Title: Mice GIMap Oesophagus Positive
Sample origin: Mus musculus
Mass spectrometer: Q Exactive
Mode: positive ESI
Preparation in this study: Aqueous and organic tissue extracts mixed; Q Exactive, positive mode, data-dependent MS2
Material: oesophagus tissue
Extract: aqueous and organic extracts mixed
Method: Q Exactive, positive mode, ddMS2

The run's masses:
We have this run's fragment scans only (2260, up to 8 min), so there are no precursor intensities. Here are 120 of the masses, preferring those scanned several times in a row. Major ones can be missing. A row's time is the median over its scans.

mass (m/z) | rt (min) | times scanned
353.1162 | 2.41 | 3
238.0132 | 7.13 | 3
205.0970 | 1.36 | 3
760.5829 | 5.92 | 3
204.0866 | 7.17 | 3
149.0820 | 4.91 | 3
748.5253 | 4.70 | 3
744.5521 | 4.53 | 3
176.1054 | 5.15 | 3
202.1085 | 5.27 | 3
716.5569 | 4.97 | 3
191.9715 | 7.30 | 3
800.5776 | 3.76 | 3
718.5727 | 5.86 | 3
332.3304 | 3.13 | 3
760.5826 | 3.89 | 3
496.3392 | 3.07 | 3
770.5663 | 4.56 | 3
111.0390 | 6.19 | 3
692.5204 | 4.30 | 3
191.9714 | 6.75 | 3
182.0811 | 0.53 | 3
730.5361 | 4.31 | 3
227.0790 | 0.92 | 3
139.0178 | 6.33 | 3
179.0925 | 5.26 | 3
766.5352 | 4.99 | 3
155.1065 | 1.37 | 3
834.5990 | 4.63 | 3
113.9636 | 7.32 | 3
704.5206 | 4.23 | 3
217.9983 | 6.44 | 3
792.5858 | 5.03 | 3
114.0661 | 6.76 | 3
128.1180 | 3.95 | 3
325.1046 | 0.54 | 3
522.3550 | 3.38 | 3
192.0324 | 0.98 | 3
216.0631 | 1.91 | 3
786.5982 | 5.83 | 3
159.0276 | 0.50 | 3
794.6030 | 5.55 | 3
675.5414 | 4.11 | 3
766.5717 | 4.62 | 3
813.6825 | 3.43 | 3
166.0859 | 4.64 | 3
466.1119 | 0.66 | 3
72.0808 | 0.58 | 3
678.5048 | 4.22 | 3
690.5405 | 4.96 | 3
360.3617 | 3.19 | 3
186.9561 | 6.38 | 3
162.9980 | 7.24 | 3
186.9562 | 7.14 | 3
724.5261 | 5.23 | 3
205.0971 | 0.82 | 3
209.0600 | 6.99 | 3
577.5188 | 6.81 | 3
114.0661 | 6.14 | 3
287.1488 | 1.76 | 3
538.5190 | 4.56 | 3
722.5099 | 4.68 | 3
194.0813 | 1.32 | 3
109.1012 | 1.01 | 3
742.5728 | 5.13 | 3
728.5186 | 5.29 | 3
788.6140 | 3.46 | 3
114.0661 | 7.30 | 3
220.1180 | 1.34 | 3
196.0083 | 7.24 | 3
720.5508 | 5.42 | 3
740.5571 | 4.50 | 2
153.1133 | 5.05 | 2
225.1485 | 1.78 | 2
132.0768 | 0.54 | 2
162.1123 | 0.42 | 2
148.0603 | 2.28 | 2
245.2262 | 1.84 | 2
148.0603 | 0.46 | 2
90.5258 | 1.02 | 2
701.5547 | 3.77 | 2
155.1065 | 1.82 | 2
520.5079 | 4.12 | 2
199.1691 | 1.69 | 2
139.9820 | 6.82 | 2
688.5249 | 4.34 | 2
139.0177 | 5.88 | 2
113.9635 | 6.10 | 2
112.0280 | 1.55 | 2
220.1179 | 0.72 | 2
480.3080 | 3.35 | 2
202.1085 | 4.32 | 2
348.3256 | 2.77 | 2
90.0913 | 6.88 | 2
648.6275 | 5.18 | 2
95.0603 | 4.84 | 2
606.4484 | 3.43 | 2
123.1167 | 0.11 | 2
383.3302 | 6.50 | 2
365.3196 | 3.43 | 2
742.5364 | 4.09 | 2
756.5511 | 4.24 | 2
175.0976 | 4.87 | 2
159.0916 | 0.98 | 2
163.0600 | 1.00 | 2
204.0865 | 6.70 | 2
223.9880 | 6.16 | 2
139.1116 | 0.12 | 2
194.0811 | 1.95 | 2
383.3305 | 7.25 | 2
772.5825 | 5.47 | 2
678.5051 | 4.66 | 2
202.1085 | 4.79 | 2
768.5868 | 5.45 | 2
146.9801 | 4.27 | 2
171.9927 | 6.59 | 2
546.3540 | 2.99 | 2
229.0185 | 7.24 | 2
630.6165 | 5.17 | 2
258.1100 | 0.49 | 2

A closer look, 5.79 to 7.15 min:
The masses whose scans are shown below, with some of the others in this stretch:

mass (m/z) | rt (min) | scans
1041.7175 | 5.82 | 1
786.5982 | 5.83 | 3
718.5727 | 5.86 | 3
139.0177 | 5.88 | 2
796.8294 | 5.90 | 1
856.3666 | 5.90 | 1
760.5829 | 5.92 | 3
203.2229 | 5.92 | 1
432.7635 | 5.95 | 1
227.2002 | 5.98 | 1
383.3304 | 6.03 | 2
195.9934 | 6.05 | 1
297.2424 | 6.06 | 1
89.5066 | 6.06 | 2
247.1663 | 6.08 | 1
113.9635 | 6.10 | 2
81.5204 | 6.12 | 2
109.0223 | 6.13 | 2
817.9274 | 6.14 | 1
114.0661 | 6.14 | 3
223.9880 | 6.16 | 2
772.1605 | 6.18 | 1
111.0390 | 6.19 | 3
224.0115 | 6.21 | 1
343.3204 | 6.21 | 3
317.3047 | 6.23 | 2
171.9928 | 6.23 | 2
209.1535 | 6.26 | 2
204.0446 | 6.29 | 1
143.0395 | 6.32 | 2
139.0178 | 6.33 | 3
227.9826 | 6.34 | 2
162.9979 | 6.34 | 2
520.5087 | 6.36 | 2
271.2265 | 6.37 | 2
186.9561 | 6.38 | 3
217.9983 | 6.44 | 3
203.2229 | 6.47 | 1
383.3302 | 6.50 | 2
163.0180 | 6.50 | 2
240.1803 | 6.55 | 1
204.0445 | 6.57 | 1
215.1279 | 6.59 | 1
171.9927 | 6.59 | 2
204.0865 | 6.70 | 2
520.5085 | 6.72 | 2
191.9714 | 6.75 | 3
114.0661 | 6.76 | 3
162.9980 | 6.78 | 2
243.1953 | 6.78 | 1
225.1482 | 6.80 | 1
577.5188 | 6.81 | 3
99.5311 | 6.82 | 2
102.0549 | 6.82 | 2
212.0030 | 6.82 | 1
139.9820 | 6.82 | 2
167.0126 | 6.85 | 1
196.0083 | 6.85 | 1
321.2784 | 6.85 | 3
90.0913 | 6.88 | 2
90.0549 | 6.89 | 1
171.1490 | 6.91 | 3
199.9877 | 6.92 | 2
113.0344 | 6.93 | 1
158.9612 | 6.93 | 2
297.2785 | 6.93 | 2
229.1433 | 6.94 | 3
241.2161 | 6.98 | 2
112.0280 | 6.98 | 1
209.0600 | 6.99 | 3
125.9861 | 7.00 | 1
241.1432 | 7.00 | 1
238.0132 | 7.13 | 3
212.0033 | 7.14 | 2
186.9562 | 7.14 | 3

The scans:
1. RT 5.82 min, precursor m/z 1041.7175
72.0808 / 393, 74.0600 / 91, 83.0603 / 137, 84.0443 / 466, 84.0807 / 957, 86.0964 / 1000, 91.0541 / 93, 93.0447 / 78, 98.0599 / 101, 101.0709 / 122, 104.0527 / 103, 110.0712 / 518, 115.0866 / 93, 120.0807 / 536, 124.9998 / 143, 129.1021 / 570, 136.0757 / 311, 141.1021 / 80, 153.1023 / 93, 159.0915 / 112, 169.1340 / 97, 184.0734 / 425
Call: Low-mass fragments fit 129.1021 C6H13N2O+, 120.0807 C8H10N+, 110.0712 C5H8N3+, 86.0964 C5H12N+, 84.0807 C5H10N+. Possible markers: 120.0807 (phenylalanine immonium), 110.0712 (histidine immonium), 84.0807 (lysine or pipecolate immonium). Formula: undetermined. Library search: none.

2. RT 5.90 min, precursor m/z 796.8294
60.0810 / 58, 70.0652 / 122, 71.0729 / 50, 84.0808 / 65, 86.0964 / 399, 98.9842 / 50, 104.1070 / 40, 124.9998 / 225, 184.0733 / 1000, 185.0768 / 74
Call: Low-mass fragments fit 86.0964 C5H12N+, 84.0808 C5H10N+, 70.0652 C4H8N+, 60.0810 C3H10N+. Formula: undetermined. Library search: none.

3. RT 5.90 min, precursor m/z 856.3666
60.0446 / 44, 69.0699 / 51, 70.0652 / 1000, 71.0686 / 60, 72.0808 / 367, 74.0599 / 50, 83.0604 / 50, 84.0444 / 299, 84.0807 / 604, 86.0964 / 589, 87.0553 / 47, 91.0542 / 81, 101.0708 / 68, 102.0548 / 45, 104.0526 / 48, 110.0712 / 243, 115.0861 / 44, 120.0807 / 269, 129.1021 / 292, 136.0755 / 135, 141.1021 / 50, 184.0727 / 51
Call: Low-mass fragments fit 86.0964 C5H12N+, 84.0807 C5H10N+, 84.0444 C4H6NO+, 72.0808 C4H10N+, 70.0652 C4H8N+. Possible markers: 84.0807 (lysine or pipecolate immonium), 84.0444 (glutamate or glutamine fragment), 70.0652 (proline immonium). Formula: undetermined. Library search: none.

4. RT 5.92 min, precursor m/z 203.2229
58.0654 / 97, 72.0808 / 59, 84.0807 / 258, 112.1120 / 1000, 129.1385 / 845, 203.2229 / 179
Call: The ion is C10H27N4+.

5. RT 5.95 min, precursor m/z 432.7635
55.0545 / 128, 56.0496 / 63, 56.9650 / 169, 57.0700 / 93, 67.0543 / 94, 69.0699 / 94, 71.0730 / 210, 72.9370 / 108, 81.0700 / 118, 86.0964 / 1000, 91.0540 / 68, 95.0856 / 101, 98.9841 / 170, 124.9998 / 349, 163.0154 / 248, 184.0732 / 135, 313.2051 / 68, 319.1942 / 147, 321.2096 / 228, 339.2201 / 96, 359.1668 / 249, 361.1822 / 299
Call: Low-mass fragments fit 95.0856 C7H11+, 86.0964 C5H12N+, 81.0700 C6H9+, 67.0543 C5H7+, 55.0545 C4H7+. Formula: undetermined. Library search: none.

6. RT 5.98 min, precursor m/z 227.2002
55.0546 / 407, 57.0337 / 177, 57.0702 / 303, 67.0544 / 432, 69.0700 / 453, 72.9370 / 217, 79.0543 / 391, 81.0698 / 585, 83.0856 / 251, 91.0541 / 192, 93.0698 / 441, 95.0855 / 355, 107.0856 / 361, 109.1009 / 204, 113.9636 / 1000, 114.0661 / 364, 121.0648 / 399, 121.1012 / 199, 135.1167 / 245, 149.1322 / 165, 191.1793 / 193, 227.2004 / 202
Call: Losses from the precursor: 2 H2O to 191.1793. C14H27O2+; most likely C14H26O2 as [M+H]+. No structure assigned.

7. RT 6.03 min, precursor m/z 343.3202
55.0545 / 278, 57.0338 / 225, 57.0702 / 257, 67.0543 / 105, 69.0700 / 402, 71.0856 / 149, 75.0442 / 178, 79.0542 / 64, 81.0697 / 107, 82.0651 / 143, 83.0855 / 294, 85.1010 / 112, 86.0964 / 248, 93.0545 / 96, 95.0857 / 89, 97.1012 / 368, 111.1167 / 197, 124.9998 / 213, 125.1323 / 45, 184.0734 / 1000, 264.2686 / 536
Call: Low-mass fragments fit 97.1012 C7H13+, 83.0855 C6H11+, 69.0700 C5H9+, 57.0702 C4H9+, 55.0545 C4H7+. Formula: undetermined. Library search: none.

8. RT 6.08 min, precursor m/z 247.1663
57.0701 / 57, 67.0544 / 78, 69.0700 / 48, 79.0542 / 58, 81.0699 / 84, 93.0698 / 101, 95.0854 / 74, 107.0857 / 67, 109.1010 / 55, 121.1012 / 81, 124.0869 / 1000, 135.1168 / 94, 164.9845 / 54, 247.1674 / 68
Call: The ion is C12H19N6+.

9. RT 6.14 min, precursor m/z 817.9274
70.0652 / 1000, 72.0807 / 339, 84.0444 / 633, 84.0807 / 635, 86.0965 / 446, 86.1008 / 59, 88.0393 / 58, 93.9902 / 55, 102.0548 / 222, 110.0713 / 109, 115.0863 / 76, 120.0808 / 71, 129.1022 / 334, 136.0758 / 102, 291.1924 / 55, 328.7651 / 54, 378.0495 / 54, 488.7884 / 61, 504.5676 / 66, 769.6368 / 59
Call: Low-mass fragments fit 86.0965 C5H12N+, 84.0807 C5H10N+, 84.0444 C4H6NO+, 72.0807 C4H10N+, 70.0652 C4H8N+. Possible markers: 86.0965 (leucine or isoleucine immonium), 84.0807 (lysine or pipecolate immonium), 84.0444 (glutamate or glutamine fragment). Formula: undetermined. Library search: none.

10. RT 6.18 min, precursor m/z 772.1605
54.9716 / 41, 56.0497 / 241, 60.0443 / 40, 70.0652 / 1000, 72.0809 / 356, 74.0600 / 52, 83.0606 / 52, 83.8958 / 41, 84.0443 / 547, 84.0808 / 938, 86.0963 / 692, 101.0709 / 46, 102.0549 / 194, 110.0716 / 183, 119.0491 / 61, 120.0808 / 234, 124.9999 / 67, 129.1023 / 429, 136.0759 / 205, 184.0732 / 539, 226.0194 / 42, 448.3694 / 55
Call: Low-mass fragments fit 129.1023 C6H13N2O+, 86.0963 C5H12N+, 84.0808 C5H10N+, 84.0443 C4H6NO+, 70.0652 C4H8N+. Possible markers: 84.0808 (lysine or pipecolate immonium), 84.0443 (glutamate or glutamine fragment), 70.0652 (proline immonium). Formula: undetermined. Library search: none.

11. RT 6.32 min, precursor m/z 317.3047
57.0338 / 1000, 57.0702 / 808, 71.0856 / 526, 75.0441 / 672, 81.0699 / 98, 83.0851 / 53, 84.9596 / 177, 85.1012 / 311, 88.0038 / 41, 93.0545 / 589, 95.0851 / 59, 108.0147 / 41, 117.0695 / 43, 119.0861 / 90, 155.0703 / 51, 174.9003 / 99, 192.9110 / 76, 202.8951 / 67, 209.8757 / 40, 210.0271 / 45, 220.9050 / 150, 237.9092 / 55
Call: Likely the lipid MG O-16:0 (C19H40O3, [M+H]+).

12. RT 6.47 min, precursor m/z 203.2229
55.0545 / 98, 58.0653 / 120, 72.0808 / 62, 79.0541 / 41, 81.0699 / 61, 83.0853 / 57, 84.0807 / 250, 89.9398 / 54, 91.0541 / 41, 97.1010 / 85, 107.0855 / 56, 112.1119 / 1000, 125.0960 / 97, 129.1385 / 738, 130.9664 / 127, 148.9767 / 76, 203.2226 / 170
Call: The ion is C10H27N4+.

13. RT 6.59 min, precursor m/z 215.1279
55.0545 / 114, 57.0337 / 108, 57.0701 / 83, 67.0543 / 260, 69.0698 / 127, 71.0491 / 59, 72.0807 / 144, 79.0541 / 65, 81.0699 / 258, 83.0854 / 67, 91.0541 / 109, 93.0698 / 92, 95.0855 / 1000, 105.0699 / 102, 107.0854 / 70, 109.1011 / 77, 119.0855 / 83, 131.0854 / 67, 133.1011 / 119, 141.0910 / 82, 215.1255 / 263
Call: The ion is C11H19O4+.

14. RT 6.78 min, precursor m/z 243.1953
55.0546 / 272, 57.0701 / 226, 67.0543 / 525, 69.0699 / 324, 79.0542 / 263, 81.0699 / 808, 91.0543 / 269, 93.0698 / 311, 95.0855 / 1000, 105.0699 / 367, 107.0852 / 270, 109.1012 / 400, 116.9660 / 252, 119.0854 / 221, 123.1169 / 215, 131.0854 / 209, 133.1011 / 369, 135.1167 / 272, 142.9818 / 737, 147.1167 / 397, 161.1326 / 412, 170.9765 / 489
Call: C14H27O3+; most likely C14H26O3 as [M+H]+. No structure assigned.

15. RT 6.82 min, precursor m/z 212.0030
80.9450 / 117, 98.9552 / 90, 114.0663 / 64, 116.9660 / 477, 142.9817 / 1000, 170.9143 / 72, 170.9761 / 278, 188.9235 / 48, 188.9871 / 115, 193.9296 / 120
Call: Likely inorganic or metal-containing ion. A better scan would help confirm this.

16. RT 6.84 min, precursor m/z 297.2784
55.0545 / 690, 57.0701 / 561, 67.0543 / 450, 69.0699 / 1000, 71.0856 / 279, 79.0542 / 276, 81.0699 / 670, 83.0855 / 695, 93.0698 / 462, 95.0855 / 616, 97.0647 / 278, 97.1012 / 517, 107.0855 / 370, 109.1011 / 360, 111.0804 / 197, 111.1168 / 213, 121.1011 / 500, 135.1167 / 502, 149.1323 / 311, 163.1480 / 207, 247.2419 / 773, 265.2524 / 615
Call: Losses from the precursor: CH4O to 265.2524. A weak lead: FA 18:1 methyl ester, C19H36O2, [M+H]+.

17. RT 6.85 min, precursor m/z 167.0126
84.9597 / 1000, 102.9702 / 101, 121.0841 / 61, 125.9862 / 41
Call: Reads as calcium adduct ion (CaC5H7N2O2+). A better scan would help confirm this.

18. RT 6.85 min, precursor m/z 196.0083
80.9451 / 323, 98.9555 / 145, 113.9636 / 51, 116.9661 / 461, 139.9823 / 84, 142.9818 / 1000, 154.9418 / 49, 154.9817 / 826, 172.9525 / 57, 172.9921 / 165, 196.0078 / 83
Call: Likely inorganic or metal-containing ion.

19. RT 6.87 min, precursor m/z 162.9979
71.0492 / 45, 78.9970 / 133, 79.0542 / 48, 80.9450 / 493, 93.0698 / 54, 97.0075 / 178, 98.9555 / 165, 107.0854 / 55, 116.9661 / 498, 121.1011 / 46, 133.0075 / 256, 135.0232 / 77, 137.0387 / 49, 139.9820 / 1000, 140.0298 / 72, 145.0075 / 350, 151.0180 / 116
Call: Likely inorganic or metal-containing ion. A better scan would help confirm this.

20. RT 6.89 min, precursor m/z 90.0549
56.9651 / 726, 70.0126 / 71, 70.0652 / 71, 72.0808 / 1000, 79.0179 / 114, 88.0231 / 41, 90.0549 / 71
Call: The ion is C3H8NO2+. Much of the strong signal is not assigned to this ion.

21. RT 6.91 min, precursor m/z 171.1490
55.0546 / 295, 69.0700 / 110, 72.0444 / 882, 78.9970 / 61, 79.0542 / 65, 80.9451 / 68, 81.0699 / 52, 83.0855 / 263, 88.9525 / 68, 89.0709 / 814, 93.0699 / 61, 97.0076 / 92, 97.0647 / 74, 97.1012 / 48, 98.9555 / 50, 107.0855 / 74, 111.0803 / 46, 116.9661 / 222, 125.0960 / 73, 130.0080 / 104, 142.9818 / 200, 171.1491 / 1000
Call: C9H19N2O+; most likely C9H18N2O as [M+H]+. No structure assigned.
Ranked candidates for C9H18N2O [M+H]+: 0.24 3-Cyclohexyl-1,1-dimethylurea, CN(C)C(=O)NC1CCCCC1 | 0.76 other

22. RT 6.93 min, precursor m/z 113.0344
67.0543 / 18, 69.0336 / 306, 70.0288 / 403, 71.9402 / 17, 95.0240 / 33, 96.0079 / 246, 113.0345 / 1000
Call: Losses from the precursor: NH3 to 96.0079, HNCO to 70.0288. Tentatively Uracil, O=c1cc[nH]c(=O)[nH]1 or a related isomer (C4H4N2O2, [M+H]+).
Ranked candidates for C4H4N2O2 [M+H]+: 0.40 Uracil, O=c1cc[nH]c(=O)[nH]1 | 0.60 other

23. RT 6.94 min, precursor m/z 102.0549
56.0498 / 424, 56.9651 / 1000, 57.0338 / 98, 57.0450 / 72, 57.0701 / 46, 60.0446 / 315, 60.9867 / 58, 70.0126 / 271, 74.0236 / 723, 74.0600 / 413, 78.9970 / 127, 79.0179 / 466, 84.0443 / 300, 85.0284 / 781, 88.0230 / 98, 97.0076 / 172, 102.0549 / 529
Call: Losses from the precursor: NH3 to 85.0284, CO to 74.0600, C2H4 to 74.0236, CH2O2 to 56.0498. Best ion formula, uncertain: C4H8NO2+.
Ranked candidates for C4H7NO2 [M+H]+: 0.06 Homoserine lactone, NC1CCOC1=O | 0.04 Acetoacetamide, CC(=O)CC(N)=O | 0.90 other

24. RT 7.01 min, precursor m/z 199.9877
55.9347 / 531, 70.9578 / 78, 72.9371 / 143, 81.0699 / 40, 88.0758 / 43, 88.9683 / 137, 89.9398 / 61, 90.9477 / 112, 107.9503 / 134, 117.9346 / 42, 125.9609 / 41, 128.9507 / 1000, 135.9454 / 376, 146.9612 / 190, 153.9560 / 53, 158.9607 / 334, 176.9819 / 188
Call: Likely inorganic or metal-containing ion.

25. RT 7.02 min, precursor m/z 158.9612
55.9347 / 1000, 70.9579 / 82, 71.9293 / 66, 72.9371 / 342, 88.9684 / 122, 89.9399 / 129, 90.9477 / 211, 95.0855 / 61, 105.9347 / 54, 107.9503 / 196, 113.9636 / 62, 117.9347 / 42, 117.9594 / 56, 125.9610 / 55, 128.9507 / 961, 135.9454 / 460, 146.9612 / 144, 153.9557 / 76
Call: Likely inorganic or metal-containing ion.

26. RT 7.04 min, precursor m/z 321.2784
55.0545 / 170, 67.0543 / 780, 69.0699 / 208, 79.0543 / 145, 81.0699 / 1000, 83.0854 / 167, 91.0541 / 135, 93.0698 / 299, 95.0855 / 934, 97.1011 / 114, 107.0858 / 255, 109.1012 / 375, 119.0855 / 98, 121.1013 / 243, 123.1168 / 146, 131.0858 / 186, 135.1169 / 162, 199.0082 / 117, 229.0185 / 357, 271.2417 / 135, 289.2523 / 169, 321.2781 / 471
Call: Losses from the precursor: CH4O to 289.2523. A weak lead: FA 20:2;O methyl ester, C21H38O3, [M+H-H2O]+.

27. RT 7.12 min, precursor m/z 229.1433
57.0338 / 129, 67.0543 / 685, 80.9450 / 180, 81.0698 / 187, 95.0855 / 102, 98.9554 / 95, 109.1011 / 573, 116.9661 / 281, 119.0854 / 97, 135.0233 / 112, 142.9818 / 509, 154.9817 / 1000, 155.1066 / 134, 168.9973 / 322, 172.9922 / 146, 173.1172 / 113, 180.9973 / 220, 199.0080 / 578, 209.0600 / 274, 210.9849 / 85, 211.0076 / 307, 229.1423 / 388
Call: C12H21O4+; most likely C12H20O4 as [M+H]+. No structure assigned. Much of the strong signal is not assigned to this ion.

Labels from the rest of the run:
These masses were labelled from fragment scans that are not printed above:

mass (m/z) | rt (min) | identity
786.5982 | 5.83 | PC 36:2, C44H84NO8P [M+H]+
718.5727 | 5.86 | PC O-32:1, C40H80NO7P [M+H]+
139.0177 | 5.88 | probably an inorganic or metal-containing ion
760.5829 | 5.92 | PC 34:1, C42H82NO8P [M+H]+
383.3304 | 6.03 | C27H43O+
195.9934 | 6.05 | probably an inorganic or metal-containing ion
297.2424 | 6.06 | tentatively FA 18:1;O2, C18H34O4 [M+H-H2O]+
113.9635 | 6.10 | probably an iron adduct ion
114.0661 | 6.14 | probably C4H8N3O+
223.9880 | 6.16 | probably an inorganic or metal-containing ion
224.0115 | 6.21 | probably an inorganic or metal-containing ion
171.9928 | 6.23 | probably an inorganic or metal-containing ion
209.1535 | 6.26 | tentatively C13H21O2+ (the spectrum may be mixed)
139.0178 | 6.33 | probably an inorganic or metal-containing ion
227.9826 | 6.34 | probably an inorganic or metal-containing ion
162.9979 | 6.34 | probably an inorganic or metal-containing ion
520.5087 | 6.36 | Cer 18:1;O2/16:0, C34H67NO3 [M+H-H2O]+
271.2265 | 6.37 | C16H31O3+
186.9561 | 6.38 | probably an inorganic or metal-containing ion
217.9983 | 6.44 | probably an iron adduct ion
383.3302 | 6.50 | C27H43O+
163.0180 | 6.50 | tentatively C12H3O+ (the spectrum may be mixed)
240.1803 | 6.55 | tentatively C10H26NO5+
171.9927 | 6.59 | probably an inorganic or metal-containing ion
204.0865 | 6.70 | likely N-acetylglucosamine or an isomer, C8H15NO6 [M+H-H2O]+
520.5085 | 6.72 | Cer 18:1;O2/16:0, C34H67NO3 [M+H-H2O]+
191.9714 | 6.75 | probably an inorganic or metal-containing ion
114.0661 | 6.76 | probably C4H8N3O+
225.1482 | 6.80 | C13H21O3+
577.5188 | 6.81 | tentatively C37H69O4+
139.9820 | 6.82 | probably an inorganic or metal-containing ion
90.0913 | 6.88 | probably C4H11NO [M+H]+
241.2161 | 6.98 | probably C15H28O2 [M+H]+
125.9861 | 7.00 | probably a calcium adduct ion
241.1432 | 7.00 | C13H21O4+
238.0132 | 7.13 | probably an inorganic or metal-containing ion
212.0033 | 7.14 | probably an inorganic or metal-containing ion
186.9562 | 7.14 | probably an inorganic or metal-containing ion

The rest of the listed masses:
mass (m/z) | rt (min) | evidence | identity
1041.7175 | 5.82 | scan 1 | no label
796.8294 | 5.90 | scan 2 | no label
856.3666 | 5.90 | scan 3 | no label
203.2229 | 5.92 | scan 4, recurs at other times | C10H27N4+ (perhaps background, or a peak's tail)
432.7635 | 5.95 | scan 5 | no label
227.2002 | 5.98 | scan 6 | probably C14H26O2 [M+H]+
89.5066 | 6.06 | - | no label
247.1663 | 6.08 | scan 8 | C12H19N6+
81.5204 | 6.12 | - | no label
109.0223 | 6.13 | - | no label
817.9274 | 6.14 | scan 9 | no label
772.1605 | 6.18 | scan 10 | no label
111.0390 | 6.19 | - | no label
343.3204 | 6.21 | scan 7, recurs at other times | no label (perhaps background, or a peak's tail)
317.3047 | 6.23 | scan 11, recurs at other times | likely MG O-16:0, C19H40O3 [M+H]+ (perhaps background, or a peak's tail)
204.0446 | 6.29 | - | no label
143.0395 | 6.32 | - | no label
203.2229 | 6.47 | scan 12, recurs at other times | probably C10H27N4+ (perhaps background, or a peak's tail)
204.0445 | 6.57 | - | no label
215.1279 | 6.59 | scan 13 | C11H19O4+
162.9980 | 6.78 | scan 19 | probably an inorganic or metal-containing ion
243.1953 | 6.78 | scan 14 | probably C14H26O3 [M+H]+
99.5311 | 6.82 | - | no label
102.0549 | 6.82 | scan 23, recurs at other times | tentatively C4H8NO2+ (perhaps background, or a peak's tail)
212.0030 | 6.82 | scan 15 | probably an inorganic or metal-containing ion
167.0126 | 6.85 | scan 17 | probably a calcium adduct ion
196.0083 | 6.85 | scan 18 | probably an inorganic or metal-containing ion
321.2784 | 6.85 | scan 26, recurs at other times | tentatively FA 20:2;O methyl ester, C21H38O3 [M+H-H2O]+ (perhaps background, or a peak's tail)
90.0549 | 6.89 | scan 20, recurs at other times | probably C3H8NO2+ (the spectrum may be mixed) (perhaps background, or a peak's tail)
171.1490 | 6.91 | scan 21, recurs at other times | probably C9H18N2O [M+H]+ (perhaps background, or a peak's tail)
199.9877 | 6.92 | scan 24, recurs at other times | probably an inorganic or metal-containing ion (perhaps background, or a peak's tail)
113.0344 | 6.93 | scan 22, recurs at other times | tentatively Uracil or an isomer, C4H4N2O2 [M+H]+ (perhaps background, or a peak's tail)
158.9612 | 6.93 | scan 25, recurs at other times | probably an inorganic or metal-containing ion (perhaps background, or a peak's tail)
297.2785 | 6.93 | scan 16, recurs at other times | tentatively FA 18:1 methyl ester, C19H36O2 [M+H]+ (perhaps background, or a peak's tail)
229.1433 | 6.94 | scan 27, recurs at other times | probably C12H20O4 [M+H]+ (the spectrum may be mixed) (perhaps background, or a peak's tail)
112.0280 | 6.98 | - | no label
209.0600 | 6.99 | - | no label